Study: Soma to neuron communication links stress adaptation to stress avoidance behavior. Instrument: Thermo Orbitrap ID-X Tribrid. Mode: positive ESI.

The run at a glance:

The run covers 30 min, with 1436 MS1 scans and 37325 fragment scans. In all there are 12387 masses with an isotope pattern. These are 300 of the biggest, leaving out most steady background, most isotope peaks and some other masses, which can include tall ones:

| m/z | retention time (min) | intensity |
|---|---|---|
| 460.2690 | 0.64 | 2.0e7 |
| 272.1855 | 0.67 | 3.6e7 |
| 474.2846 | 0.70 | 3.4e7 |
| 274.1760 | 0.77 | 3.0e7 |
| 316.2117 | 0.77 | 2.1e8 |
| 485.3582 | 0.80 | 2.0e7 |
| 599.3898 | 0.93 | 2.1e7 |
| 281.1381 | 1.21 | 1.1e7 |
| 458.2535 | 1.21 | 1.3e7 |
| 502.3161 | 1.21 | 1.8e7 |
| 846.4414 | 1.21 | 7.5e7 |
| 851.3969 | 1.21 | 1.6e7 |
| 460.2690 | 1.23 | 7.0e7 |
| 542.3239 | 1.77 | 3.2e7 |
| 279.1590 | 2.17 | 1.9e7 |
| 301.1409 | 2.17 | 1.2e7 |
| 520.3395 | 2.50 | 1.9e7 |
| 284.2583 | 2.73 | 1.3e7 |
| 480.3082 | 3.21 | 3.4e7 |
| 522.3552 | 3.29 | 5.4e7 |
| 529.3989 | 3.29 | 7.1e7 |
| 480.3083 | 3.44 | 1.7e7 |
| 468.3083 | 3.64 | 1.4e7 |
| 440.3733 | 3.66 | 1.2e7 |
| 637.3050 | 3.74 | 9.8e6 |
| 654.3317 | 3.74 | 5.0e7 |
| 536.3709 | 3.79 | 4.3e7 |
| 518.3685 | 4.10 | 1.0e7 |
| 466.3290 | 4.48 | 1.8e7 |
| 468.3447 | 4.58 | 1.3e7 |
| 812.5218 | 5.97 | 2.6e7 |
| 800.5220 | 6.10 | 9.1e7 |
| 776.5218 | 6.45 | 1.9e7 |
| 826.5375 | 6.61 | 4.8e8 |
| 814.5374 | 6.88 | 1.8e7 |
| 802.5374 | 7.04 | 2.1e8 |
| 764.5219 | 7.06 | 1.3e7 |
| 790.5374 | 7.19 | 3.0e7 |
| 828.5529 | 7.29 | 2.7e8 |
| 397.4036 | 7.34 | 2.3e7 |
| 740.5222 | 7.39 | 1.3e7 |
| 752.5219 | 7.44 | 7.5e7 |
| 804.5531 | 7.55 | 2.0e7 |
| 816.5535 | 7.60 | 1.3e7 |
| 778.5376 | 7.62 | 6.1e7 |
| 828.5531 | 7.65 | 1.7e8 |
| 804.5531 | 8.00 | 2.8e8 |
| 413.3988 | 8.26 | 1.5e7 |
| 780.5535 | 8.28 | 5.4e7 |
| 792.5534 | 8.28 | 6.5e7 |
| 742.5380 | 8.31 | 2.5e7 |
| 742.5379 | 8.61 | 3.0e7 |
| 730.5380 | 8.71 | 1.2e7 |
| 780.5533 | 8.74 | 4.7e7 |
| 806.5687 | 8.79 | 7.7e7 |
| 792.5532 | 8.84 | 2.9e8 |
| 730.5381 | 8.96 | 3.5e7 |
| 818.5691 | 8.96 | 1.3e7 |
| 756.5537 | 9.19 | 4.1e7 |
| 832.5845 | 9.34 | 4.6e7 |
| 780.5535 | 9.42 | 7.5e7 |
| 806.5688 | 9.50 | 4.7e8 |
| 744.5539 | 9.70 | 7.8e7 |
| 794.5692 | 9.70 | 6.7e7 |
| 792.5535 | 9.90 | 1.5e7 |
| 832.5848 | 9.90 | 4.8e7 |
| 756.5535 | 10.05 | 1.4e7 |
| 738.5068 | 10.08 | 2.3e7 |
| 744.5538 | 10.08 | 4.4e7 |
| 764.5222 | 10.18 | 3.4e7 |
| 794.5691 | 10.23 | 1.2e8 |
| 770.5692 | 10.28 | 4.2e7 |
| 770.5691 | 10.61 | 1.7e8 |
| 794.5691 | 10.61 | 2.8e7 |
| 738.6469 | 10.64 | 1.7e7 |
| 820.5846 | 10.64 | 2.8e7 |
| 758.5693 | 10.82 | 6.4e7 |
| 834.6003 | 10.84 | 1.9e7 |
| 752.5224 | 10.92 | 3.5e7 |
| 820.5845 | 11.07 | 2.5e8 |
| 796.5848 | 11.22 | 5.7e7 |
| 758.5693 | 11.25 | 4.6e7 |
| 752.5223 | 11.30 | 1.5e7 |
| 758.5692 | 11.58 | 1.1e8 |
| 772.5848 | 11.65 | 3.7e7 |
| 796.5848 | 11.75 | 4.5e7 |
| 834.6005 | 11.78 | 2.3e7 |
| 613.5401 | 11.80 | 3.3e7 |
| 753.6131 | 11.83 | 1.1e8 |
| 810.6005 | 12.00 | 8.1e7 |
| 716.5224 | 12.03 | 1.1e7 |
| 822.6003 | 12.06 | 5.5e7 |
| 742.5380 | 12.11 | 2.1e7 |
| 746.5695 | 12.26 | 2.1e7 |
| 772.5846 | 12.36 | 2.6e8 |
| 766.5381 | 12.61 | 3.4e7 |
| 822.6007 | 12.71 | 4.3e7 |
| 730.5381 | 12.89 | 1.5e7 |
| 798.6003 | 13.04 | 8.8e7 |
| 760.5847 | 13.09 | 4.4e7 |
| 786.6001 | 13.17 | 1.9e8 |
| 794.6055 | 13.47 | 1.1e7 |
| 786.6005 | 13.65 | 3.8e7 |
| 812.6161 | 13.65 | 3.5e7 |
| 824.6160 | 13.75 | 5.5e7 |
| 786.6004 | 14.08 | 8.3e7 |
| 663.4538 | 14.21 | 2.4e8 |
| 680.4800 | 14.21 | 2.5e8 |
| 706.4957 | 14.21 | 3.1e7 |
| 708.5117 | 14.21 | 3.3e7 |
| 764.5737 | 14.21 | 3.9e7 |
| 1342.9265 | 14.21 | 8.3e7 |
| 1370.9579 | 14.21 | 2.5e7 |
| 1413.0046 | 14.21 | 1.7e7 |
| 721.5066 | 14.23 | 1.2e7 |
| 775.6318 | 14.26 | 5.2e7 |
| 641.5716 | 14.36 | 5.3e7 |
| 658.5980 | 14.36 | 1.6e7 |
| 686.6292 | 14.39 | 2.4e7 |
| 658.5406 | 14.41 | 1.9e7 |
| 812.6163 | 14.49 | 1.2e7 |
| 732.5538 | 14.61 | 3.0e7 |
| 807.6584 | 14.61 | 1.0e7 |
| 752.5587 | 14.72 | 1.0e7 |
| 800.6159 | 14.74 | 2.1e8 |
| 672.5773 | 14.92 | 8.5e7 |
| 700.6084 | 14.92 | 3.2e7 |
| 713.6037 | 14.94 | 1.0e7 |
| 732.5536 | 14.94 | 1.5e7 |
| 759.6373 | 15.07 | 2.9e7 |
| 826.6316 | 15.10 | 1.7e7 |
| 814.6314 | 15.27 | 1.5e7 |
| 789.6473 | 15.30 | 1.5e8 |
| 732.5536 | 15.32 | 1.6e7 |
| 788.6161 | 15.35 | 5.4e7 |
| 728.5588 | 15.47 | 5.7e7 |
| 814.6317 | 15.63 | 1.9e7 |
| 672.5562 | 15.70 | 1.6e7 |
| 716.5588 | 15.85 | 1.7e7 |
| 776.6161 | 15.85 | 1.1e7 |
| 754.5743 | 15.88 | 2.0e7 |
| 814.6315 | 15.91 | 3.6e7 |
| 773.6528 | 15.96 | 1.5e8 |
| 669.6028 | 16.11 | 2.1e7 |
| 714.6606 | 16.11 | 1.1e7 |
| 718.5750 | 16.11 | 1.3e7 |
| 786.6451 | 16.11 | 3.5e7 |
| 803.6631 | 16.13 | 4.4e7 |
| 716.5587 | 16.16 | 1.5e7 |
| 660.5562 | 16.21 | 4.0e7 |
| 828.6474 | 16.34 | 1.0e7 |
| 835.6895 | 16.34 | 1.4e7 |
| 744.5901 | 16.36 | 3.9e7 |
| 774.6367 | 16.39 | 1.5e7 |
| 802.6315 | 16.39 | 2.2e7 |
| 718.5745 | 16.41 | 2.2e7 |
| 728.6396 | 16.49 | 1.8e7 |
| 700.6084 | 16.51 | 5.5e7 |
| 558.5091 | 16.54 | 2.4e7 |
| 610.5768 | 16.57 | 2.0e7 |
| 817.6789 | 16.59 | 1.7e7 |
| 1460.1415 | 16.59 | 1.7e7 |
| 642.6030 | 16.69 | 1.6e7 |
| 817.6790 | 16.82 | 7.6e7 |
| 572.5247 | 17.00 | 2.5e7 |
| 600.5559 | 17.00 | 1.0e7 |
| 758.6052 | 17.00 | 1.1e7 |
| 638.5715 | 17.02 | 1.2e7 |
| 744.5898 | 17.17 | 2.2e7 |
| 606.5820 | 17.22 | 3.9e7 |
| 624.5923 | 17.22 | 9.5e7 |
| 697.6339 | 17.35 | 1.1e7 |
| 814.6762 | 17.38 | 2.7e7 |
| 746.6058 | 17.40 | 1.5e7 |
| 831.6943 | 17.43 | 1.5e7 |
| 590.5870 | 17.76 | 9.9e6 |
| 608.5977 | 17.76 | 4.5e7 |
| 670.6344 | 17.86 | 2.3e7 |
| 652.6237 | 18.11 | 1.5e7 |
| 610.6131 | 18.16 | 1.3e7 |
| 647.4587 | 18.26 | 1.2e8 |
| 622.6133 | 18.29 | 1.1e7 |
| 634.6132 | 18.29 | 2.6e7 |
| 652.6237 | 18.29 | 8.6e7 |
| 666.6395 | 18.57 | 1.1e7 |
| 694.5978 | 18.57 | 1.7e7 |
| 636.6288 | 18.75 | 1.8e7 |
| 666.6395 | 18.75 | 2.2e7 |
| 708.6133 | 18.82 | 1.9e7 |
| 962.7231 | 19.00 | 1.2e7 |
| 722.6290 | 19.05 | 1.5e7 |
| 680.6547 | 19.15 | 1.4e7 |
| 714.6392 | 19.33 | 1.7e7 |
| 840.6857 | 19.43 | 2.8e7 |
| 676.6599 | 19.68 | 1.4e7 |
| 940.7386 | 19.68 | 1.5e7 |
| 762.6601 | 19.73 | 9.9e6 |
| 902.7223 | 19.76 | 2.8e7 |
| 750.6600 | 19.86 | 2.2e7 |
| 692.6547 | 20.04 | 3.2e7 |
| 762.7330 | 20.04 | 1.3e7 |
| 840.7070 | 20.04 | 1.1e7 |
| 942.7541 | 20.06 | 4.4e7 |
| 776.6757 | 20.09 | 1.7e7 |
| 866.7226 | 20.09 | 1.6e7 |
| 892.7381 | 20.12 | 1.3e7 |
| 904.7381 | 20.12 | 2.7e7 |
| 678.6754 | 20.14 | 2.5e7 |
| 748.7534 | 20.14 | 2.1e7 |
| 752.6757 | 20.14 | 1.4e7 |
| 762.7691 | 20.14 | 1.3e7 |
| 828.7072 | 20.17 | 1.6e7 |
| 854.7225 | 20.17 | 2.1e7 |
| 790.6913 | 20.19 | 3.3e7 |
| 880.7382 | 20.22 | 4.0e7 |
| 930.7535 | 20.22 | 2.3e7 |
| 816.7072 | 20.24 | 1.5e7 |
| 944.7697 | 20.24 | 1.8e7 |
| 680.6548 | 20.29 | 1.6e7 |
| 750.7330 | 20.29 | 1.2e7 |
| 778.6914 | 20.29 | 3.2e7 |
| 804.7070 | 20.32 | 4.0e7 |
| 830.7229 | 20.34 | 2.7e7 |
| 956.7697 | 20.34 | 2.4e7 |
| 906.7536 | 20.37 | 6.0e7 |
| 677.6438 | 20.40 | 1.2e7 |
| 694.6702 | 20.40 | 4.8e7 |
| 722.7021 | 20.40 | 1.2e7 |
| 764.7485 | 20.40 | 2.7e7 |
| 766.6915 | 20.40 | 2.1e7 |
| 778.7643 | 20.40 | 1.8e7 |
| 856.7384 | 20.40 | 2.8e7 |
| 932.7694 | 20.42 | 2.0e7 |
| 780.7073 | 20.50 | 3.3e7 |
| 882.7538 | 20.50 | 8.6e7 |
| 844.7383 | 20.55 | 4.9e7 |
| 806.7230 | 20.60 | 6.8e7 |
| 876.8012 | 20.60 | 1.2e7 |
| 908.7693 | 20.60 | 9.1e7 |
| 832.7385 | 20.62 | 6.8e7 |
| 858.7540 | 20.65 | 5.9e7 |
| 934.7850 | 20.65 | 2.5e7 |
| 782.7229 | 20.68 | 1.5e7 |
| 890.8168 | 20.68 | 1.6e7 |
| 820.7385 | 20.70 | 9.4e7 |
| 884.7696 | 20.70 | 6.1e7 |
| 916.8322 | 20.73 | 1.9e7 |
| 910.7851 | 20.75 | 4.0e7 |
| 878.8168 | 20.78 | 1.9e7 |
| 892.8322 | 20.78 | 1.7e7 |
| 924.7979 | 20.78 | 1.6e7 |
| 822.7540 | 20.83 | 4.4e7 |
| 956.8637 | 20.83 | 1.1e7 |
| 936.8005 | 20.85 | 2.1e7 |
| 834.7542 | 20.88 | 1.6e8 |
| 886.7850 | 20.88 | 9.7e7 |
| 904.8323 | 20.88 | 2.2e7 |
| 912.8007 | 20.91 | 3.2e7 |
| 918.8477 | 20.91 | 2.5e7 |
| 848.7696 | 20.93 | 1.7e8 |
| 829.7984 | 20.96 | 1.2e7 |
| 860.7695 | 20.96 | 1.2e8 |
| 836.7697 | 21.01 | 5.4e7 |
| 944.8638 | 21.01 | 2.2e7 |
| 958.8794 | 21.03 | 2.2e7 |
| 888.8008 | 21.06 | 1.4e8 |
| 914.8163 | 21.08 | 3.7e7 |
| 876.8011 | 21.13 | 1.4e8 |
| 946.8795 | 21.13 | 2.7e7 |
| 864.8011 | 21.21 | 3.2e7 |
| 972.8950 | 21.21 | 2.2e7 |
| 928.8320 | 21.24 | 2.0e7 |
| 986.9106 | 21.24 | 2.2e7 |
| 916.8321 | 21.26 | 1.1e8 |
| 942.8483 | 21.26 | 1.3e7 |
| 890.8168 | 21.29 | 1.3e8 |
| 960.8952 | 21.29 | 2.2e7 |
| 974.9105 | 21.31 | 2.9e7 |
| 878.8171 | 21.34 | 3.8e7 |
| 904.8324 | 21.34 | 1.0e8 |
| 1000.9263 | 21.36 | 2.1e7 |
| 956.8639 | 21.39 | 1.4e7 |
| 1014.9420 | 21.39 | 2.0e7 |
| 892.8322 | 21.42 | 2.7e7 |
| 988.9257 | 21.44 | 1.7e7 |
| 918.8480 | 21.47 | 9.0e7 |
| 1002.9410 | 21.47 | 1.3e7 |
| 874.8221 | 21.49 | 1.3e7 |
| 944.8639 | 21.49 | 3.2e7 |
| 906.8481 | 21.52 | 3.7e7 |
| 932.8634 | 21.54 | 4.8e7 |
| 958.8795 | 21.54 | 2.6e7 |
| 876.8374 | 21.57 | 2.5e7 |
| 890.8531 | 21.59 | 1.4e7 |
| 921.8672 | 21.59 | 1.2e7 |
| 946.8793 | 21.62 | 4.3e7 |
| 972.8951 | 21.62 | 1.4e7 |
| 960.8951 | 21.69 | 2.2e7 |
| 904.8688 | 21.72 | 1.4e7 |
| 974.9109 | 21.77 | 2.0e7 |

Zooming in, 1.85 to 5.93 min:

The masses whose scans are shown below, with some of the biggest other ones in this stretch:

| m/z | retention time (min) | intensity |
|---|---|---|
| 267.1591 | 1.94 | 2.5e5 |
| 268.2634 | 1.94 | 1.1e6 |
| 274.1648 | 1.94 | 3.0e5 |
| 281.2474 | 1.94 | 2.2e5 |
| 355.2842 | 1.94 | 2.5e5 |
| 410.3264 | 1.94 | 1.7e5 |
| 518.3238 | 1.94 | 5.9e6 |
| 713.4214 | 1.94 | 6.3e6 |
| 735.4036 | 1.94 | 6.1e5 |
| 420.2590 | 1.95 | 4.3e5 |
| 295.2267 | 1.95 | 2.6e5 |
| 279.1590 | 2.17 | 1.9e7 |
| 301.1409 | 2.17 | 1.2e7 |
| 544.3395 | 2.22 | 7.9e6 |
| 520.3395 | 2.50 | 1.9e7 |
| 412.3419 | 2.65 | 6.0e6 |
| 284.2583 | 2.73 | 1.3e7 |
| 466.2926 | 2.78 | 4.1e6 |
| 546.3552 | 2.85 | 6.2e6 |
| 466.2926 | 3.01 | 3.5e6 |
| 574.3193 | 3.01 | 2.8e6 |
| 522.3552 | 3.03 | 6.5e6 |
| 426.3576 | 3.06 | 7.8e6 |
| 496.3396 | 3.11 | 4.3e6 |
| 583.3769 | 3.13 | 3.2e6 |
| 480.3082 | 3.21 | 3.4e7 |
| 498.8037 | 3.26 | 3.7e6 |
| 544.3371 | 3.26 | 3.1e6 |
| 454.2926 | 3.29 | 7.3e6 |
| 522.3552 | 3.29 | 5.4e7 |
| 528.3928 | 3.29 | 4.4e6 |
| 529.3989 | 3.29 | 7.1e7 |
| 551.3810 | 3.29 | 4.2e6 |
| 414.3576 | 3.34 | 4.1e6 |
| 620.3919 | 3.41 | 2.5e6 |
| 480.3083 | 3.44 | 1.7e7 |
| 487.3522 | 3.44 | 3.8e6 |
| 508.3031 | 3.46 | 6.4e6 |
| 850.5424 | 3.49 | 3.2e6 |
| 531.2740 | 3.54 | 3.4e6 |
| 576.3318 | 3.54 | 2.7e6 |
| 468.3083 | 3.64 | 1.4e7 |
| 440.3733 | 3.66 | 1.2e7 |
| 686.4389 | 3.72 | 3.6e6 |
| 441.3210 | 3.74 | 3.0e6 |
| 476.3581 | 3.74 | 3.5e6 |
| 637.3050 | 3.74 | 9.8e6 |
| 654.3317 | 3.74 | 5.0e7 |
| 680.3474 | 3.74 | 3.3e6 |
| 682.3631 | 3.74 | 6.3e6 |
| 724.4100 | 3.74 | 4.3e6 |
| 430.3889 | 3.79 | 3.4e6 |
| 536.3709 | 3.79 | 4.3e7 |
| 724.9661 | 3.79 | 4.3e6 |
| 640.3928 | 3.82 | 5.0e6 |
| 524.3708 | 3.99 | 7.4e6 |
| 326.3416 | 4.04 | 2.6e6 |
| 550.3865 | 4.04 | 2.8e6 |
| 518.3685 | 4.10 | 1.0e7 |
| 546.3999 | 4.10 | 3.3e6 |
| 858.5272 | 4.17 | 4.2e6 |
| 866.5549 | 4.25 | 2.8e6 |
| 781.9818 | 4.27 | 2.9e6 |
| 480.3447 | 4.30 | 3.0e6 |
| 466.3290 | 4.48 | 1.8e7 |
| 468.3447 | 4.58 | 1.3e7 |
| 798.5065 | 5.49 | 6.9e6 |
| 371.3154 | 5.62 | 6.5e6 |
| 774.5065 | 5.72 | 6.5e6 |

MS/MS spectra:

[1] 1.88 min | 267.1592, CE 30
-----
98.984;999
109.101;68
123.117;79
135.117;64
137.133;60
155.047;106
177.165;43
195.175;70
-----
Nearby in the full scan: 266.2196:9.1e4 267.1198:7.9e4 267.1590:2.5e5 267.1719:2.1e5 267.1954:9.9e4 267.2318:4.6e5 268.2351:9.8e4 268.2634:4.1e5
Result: Composition C15H23O4+; not identified further. This scan alone may not settle the call. Much of the strong signal is not assigned to this ion. The spectrum may be mixed.

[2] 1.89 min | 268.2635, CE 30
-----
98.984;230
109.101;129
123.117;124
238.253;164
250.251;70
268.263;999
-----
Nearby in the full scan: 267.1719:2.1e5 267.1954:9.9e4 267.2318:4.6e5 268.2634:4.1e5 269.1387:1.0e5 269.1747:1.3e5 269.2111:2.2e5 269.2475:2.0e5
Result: Composition C17H34NO+; not identified further. Confidence 0.98.
Peaks: m/z 268.263 C17H34NO+ (precursor); m/z 238.253 C16H32N+ (loss of CH2O); m/z 123.117 C9H15+ (loss of C8H19NO); m/z 109.101 C8H13+ (loss of C9H21NO)

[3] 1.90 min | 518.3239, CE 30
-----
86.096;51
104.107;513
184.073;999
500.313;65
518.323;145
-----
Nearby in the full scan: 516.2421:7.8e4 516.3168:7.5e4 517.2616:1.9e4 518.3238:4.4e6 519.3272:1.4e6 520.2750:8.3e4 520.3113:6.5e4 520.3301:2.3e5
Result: [M+H]+ of LPC 18:3, C26H48NO7P (rule-based lipid annotation).
Peaks: m/z 518.323 C26H49NO7P+ (precursor); m/z 500.313 C26H47NO6P+ (loss of H2O); m/z 184.073 C5H15NO4P+; m/z 104.107 C5H14NO+; m/z 86.096 C5H12N+

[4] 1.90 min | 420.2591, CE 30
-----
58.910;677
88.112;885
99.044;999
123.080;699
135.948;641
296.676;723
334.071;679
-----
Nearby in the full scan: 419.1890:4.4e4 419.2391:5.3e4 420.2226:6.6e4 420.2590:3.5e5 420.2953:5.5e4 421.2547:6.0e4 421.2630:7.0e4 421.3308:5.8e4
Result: Ion formula probably C20H38NO8+. This scan alone may not settle the call. Much of the strong signal is not assigned to this ion.

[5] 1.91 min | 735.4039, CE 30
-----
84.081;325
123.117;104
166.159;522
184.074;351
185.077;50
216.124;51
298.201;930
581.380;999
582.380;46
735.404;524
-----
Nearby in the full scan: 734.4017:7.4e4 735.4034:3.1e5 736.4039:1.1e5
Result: By mass alone: 166.159 C11H20N+, 123.117 C9H15+, 84.081 C5H10N+. Formula: undetermined. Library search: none.

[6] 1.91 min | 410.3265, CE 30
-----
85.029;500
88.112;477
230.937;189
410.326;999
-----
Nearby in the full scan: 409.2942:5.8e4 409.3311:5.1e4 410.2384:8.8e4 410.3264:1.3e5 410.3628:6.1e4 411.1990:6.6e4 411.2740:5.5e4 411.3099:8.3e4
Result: Ion formula probably C24H44NO4+. Confidence 0.72. Class: Fatty Acyls. The spectrum may be mixed.
Peaks: m/z 410.326 C24H44NO4+ (precursor); m/z 88.112 C5H14N+; m/z 85.029 C4H5O2+

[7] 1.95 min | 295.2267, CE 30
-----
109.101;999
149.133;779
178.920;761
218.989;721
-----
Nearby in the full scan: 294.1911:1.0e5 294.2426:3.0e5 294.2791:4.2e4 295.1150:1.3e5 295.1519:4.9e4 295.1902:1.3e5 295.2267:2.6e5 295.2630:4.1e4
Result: Composition C18H31O3+; not identified further. This scan alone may not settle the call. Confidence 0.91. The spectrum may be mixed.
Ranked candidates for C18H30O3 [M+H]+: CCCCC(=O)OC(C)CCC1=C(C)C(=O)CCC1(C)C: 0.07; other: 0.93
Peaks: m/z 149.133 C11H17+ (loss of C7H14O3); m/z 109.101 C8H13+ (loss of C10H18O3)

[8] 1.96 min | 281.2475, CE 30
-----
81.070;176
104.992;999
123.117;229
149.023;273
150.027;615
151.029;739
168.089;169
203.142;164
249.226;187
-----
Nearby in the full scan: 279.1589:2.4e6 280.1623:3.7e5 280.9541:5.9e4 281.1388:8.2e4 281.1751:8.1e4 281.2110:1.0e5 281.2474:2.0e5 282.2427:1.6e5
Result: Ion formula probably C18H33O2+. This scan alone may not settle the call. Much of the strong signal is not assigned to this ion. The spectrum may be mixed.

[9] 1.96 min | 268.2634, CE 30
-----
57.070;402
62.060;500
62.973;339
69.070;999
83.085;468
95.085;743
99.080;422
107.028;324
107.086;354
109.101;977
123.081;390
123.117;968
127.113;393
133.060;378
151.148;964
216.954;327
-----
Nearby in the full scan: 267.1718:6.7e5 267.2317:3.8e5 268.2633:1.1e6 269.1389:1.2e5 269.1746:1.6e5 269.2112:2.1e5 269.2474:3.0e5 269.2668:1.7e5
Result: Ion formula probably C17H34NO+. Confidence 0.80.
Peaks: m/z 151.148 C11H19+ (loss of C6H15NO); m/z 123.117 C9H15+ (loss of C8H19NO); m/z 123.081 C8H11O+; m/z 109.101 C8H13+ (loss of C9H21NO); m/z 107.086 C8H11+; m/z 99.080 C6H11O+ (loss of C11H23N); m/z 95.085 C7H11+ (loss of C10H23NO); m/z 83.085 C6H11+ (loss of C11H23NO); m/z 69.070 C5H9+ (loss of C12H25NO); m/z 62.060 C2H8NO+; m/z 57.070 C4H9+

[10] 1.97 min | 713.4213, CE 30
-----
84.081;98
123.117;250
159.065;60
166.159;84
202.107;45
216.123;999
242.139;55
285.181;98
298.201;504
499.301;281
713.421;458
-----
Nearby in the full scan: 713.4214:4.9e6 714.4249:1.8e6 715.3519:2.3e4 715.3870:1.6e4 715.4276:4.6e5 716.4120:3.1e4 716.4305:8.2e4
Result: By mass alone: 166.159 C11H20N+, 159.065 C7H11O4+, 123.117 C9H15+, 84.081 C5H10N+. Tentative formulas, best first: C36H61N2O12+ 0.45. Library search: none.

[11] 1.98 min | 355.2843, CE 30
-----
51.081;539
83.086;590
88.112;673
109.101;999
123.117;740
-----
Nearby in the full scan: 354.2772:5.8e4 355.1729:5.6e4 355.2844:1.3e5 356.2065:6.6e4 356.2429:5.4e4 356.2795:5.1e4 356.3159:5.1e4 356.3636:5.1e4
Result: Ion formula probably C21H39O4+. Confidence 0.89. The spectrum may be mixed.
Ranked candidates for C21H38O4 [M+H]+: Rioprostil, CCCCC(C)(O)CC=CC1C(O)CC(=O)C1CCCCCCCO: 0.25; 1-ethyl-2-(9-methyldecyl)cyclohexane-1,2-dicarboxylic acid, CCC1(C(=O)O)CCCCC1(CCCCCCCCC(C)C)C(=O)O: 0.05; other: 0.70
Peaks: m/z 123.117 C9H15+; m/z 109.101 C8H13+; m/z 83.086 C6H11+

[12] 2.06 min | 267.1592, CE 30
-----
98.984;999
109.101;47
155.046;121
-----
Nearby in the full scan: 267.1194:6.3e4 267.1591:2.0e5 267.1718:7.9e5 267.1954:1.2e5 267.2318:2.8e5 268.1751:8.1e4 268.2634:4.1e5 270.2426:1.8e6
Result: Composition C15H23O4+; not identified further. This scan alone may not settle the call. Much of the strong signal is not assigned to this ion. The spectrum may be mixed.

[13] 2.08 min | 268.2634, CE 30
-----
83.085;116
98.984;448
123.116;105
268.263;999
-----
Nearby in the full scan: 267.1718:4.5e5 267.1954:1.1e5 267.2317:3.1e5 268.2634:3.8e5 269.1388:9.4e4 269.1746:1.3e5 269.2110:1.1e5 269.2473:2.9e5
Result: Ion formula probably C17H34NO+. This scan alone may not settle the call.

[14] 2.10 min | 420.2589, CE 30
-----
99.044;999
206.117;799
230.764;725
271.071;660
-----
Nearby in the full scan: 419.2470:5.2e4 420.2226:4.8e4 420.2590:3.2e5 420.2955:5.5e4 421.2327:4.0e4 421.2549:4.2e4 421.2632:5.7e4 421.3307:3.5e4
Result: Ion formula probably C20H38NO8+. This scan alone may not settle the call. Confidence 0.77.
Peaks: m/z 206.117 C12H16NO2+; m/z 99.044 C5H7O2+

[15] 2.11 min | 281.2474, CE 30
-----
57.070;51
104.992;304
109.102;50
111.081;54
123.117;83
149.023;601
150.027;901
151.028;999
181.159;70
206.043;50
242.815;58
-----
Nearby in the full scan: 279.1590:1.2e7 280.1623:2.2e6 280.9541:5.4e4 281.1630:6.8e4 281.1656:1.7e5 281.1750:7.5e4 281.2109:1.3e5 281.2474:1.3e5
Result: Ion formula probably C18H33O2+. This scan alone may not settle the call. Much of the strong signal is not assigned to this ion. The spectrum may be mixed.

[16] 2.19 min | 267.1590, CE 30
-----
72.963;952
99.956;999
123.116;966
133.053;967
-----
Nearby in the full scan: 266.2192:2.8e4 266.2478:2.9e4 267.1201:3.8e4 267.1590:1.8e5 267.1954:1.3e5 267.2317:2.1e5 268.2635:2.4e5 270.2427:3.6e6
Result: Composition C15H23O4+; not identified further. This scan alone may not settle the call. Much of the strong signal is not assigned to this ion. The spectrum may be mixed.

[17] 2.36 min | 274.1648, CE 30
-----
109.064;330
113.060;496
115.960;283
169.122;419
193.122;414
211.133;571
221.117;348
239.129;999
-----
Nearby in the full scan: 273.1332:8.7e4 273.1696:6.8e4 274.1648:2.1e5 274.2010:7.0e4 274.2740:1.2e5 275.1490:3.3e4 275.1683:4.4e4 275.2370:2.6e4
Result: Ion C13H24NO5+, likely [M+NH4]+ of C13H20O5; structure open. Confidence 0.94.
Peaks: m/z 221.117 C13H17O3+ (loss of 2 H2O + NH3); m/z 211.133 C12H19O3+ (loss of CH5NO2); m/z 193.122 C12H17O2+; m/z 169.122 C10H17O2+ (loss of C3H7NO3); m/z 113.060 C6H9O2+ (loss of C7H15NO3); m/z 109.064 C7H9O+ (loss of C6H15NO4)

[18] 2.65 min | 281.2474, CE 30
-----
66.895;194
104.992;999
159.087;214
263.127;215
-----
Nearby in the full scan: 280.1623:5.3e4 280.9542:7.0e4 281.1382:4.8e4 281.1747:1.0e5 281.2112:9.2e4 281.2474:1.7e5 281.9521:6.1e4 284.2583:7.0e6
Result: Ion formula probably C18H33O2+. This scan alone may not settle the call. Much of the strong signal is not assigned to this ion. The spectrum may be mixed.

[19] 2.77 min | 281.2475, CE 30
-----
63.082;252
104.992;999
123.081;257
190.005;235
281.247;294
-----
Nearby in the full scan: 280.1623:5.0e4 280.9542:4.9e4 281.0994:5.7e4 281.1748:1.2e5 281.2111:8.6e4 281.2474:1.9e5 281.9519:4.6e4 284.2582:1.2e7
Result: Ion formula probably C18H33O2+. This scan alone may not settle the call. Much of the strong signal is not assigned to this ion. The spectrum may be mixed.

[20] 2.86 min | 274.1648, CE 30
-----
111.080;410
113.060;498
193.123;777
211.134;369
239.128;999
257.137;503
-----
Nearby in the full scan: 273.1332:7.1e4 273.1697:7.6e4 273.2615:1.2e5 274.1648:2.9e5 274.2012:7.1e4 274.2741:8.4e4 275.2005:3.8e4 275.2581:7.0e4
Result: Ion C13H24NO5+, likely [M+NH4]+ of C13H20O5; structure open. Confidence 0.97.
Peaks: m/z 257.137 C13H21O5+ (loss of NH3); m/z 239.128 C13H19O4+ (loss of H2O + NH3); m/z 113.060 C6H9O2+ (loss of C7H15NO3); m/z 111.080 C7H11O+ (loss of C6H13NO4)

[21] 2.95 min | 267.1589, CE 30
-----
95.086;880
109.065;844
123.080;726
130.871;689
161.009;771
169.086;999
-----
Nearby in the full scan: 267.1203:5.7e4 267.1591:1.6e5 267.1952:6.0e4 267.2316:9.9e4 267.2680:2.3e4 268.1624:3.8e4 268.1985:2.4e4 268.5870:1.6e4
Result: Composition C15H23O4+; not identified further. Confidence 0.99.
Peaks: m/z 169.086 C9H13O3+ (loss of C6H10O); m/z 123.080 C8H11O+ (loss of C7H12O3); m/z 109.065 C7H9O+ (loss of C8H14O3); m/z 95.086 C7H11+ (loss of C8H12O4)

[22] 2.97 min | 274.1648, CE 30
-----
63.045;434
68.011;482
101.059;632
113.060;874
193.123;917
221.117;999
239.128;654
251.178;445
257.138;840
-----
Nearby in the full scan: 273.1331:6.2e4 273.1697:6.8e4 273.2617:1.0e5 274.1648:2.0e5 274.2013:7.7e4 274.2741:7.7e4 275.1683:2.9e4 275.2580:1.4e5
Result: Ion C13H24NO5+, likely [M+NH4]+ of C13H20O5; structure open. Confidence 0.92.
Peaks: m/z 257.138 C13H21O5+ (loss of NH3); m/z 239.128 C13H19O4+ (loss of H2O + NH3); m/z 221.117 C13H17O3+ (loss of 2 H2O + NH3); m/z 193.123 C12H17O2+; m/z 113.060 C6H9O2+ (loss of C7H15NO3); m/z 101.059 C5H9O2+ (loss of C8H15NO3); m/z 63.045 C2H7O2+

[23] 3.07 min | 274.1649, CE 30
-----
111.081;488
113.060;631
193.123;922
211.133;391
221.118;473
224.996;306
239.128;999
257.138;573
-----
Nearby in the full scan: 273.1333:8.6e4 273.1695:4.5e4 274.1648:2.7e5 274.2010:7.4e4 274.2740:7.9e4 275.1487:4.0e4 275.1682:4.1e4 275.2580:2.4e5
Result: Ion C13H24NO5+, likely [M+NH4]+ of C13H20O5; structure open. Confidence 0.94.
Ranked candidates for C13H20O5 [M+NH4]+: CC1CC(C)(C2OC(=O)C(C)C(O)C2C)OC1=O: 0.19; CC(=O)C1(C)CC2(O)CC(C)(C(C)=O)OC2(C)O1: 0.08; other: 0.73
Peaks: m/z 257.138 C13H21O5+ (loss of NH3); m/z 239.128 C13H19O4+ (loss of H2O + NH3); m/z 211.133 C12H19O3+ (loss of CH5NO2); m/z 193.123 C12H17O2+; m/z 113.060 C6H9O2+ (loss of C7H15NO3); m/z 111.081 C7H11O+ (loss of C6H13NO4)

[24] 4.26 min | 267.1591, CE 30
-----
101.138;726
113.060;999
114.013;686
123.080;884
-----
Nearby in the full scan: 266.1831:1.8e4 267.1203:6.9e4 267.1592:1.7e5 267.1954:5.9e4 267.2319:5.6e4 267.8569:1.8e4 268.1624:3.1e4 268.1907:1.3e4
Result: Composition C15H23O4+; not identified further. Confidence 0.94.
Peaks: m/z 123.080 C8H11O+ (loss of C7H12O3); m/z 113.060 C6H9O2+ (loss of C9H14O2)

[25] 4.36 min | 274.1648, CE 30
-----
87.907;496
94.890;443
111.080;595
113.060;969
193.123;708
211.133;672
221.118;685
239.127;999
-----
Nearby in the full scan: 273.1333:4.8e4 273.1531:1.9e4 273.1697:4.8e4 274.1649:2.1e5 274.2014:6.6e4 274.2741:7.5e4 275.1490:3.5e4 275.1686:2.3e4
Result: Ion C13H24NO5+, likely [M+NH4]+ of C13H20O5; structure open. Confidence 0.96.
Peaks: m/z 239.127 C13H19O4+ (loss of H2O + NH3); m/z 193.123 C12H17O2+; m/z 113.060 C6H9O2+ (loss of C7H15NO3); m/z 111.080 C7H11O+ (loss of C6H13NO4)

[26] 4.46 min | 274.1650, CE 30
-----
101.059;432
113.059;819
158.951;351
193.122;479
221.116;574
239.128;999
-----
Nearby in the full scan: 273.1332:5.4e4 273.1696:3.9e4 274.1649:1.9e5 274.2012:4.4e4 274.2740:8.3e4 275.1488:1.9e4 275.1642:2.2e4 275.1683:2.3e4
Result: Ion C13H24NO5+, likely [M+NH4]+ of C13H20O5; structure open. Confidence 0.96.
Peaks: m/z 239.128 C13H19O4+ (loss of H2O + NH3); m/z 193.122 C12H17O2+; m/z 113.059 C6H9O2+ (loss of C7H15NO3); m/z 101.059 C5H9O2+ (loss of C8H15NO3)

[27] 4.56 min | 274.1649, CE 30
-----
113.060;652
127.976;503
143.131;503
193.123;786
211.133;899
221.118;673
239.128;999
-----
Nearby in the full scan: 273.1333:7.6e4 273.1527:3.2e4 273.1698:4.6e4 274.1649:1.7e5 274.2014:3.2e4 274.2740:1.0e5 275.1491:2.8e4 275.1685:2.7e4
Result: Composition C13H24NO5+; not identified further. Confidence 1.00.
Peaks: m/z 239.128 C13H19O4+ (loss of H2O + NH3); m/z 221.118 C13H17O3+ (loss of 2 H2O + NH3); m/z 211.133 C12H19O3+ (loss of CH5NO2); m/z 193.123 C12H17O2+; m/z 113.060 C6H9O2+ (loss of C7H15NO3)

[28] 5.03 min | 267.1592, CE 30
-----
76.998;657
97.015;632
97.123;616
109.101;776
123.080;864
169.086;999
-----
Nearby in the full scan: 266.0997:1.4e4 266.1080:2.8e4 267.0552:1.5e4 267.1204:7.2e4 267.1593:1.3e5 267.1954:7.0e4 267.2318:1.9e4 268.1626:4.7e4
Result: Ion formula probably C15H23O4+. Confidence 0.65. The spectrum may be mixed.
Peaks: m/z 169.086 C9H13O3+ (loss of C6H10O); m/z 123.080 C8H11O+ (loss of C7H12O3); m/z 109.101 C8H13+ (loss of C7H10O4)

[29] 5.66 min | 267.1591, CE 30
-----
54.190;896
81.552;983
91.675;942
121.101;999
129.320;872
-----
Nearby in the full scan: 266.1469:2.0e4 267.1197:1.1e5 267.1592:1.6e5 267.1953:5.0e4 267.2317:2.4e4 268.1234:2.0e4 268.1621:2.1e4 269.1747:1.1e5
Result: Composition C15H23O4+; not identified further. This scan alone may not settle the call. Much of the strong signal is not assigned to this ion. The spectrum may be mixed.

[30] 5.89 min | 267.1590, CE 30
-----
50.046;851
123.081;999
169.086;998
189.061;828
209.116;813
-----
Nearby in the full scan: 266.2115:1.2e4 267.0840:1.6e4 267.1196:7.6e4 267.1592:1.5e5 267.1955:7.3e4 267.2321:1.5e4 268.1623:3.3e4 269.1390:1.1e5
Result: Composition C15H23O4+; not identified further. Confidence 0.98.
Peaks: m/z 209.116 C12H17O3+ (loss of C3H6O); m/z 169.086 C9H13O3+ (loss of C6H10O); m/z 123.081 C8H11O+ (loss of C7H12O3)

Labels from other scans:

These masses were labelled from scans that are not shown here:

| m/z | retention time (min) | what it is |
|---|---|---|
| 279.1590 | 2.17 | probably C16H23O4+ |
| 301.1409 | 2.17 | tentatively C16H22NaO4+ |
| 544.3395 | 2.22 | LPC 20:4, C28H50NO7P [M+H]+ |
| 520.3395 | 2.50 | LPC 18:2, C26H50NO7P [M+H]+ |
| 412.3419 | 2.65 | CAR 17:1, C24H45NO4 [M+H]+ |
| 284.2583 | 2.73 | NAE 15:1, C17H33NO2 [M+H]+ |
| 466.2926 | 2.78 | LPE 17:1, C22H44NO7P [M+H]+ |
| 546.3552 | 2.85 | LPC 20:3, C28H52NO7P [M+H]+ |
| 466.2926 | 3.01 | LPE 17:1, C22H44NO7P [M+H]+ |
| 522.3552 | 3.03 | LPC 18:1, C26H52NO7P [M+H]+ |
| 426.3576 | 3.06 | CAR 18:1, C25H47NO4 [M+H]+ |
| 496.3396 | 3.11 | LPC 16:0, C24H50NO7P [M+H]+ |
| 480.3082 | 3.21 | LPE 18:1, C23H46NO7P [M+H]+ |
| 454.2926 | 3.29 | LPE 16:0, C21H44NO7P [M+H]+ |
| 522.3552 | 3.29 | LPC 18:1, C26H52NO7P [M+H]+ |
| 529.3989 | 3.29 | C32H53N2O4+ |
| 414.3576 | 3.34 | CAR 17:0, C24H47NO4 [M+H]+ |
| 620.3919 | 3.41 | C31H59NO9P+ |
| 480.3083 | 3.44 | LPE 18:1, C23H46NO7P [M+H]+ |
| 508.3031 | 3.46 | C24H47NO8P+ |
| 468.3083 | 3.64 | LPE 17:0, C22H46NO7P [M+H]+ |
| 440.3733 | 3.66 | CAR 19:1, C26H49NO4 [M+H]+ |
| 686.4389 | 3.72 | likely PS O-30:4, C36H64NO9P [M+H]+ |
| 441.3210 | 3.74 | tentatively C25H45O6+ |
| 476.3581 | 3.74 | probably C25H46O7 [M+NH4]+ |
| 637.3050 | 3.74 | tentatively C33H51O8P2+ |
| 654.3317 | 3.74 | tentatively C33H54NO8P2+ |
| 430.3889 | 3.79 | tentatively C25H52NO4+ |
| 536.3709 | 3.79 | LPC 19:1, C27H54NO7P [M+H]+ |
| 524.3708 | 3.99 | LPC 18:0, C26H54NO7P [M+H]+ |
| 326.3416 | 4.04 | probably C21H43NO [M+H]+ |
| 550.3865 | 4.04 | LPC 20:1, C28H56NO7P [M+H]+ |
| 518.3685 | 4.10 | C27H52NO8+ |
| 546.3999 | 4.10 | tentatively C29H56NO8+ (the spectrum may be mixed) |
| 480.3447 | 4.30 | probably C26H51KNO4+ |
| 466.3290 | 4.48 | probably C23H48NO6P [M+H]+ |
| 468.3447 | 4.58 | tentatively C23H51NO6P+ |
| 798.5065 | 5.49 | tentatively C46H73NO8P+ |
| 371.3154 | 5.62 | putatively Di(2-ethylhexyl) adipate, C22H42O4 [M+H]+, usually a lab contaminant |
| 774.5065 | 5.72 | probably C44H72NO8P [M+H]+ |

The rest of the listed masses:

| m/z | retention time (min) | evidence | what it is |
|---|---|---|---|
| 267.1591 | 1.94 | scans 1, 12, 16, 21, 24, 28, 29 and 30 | probably C15H23O4+ (the spectrum may be mixed) |
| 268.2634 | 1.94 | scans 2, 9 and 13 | C17H34NO+ |
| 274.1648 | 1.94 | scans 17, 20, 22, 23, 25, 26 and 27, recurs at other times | probably C13H20O5 [M+NH4]+ (perhaps background, or a peak's tail) |
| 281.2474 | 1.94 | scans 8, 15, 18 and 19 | tentatively C18H33O2+ (the spectrum may be mixed) |
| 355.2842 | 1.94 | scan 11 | tentatively C21H39O4+ (the spectrum may be mixed) |
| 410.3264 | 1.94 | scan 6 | tentatively C24H44NO4+ (the spectrum may be mixed) |
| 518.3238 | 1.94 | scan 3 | LPC 18:3, C26H48NO7P [M+H]+ |
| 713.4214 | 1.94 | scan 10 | unknown |
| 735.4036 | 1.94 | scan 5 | unknown |
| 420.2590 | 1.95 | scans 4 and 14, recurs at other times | tentatively C20H38NO8+ (the spectrum may be mixed) (perhaps background, or a peak's tail) |
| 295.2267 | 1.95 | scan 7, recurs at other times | probably C18H31O3+ (the spectrum may be mixed) (perhaps background, or a peak's tail) |
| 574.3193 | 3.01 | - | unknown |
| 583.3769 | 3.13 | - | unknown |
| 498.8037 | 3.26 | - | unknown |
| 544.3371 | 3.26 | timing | probably [M+Na]+ of the molecule that gives 522.3552 (LPC 18:1) |
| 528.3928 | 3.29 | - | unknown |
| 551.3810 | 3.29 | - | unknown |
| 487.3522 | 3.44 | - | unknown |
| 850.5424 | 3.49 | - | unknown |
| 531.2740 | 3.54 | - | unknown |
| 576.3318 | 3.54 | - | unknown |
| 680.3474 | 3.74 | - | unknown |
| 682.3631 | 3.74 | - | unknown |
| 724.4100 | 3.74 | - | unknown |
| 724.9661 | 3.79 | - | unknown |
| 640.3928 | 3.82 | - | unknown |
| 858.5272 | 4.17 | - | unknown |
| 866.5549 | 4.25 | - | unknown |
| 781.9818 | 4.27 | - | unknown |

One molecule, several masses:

- At 3.29 min, 2 masses probably come from one molecule, LPC 18:1 (C26H52NO7P): 522.3552 [M+H]+ and 544.3371 [M+Na]+.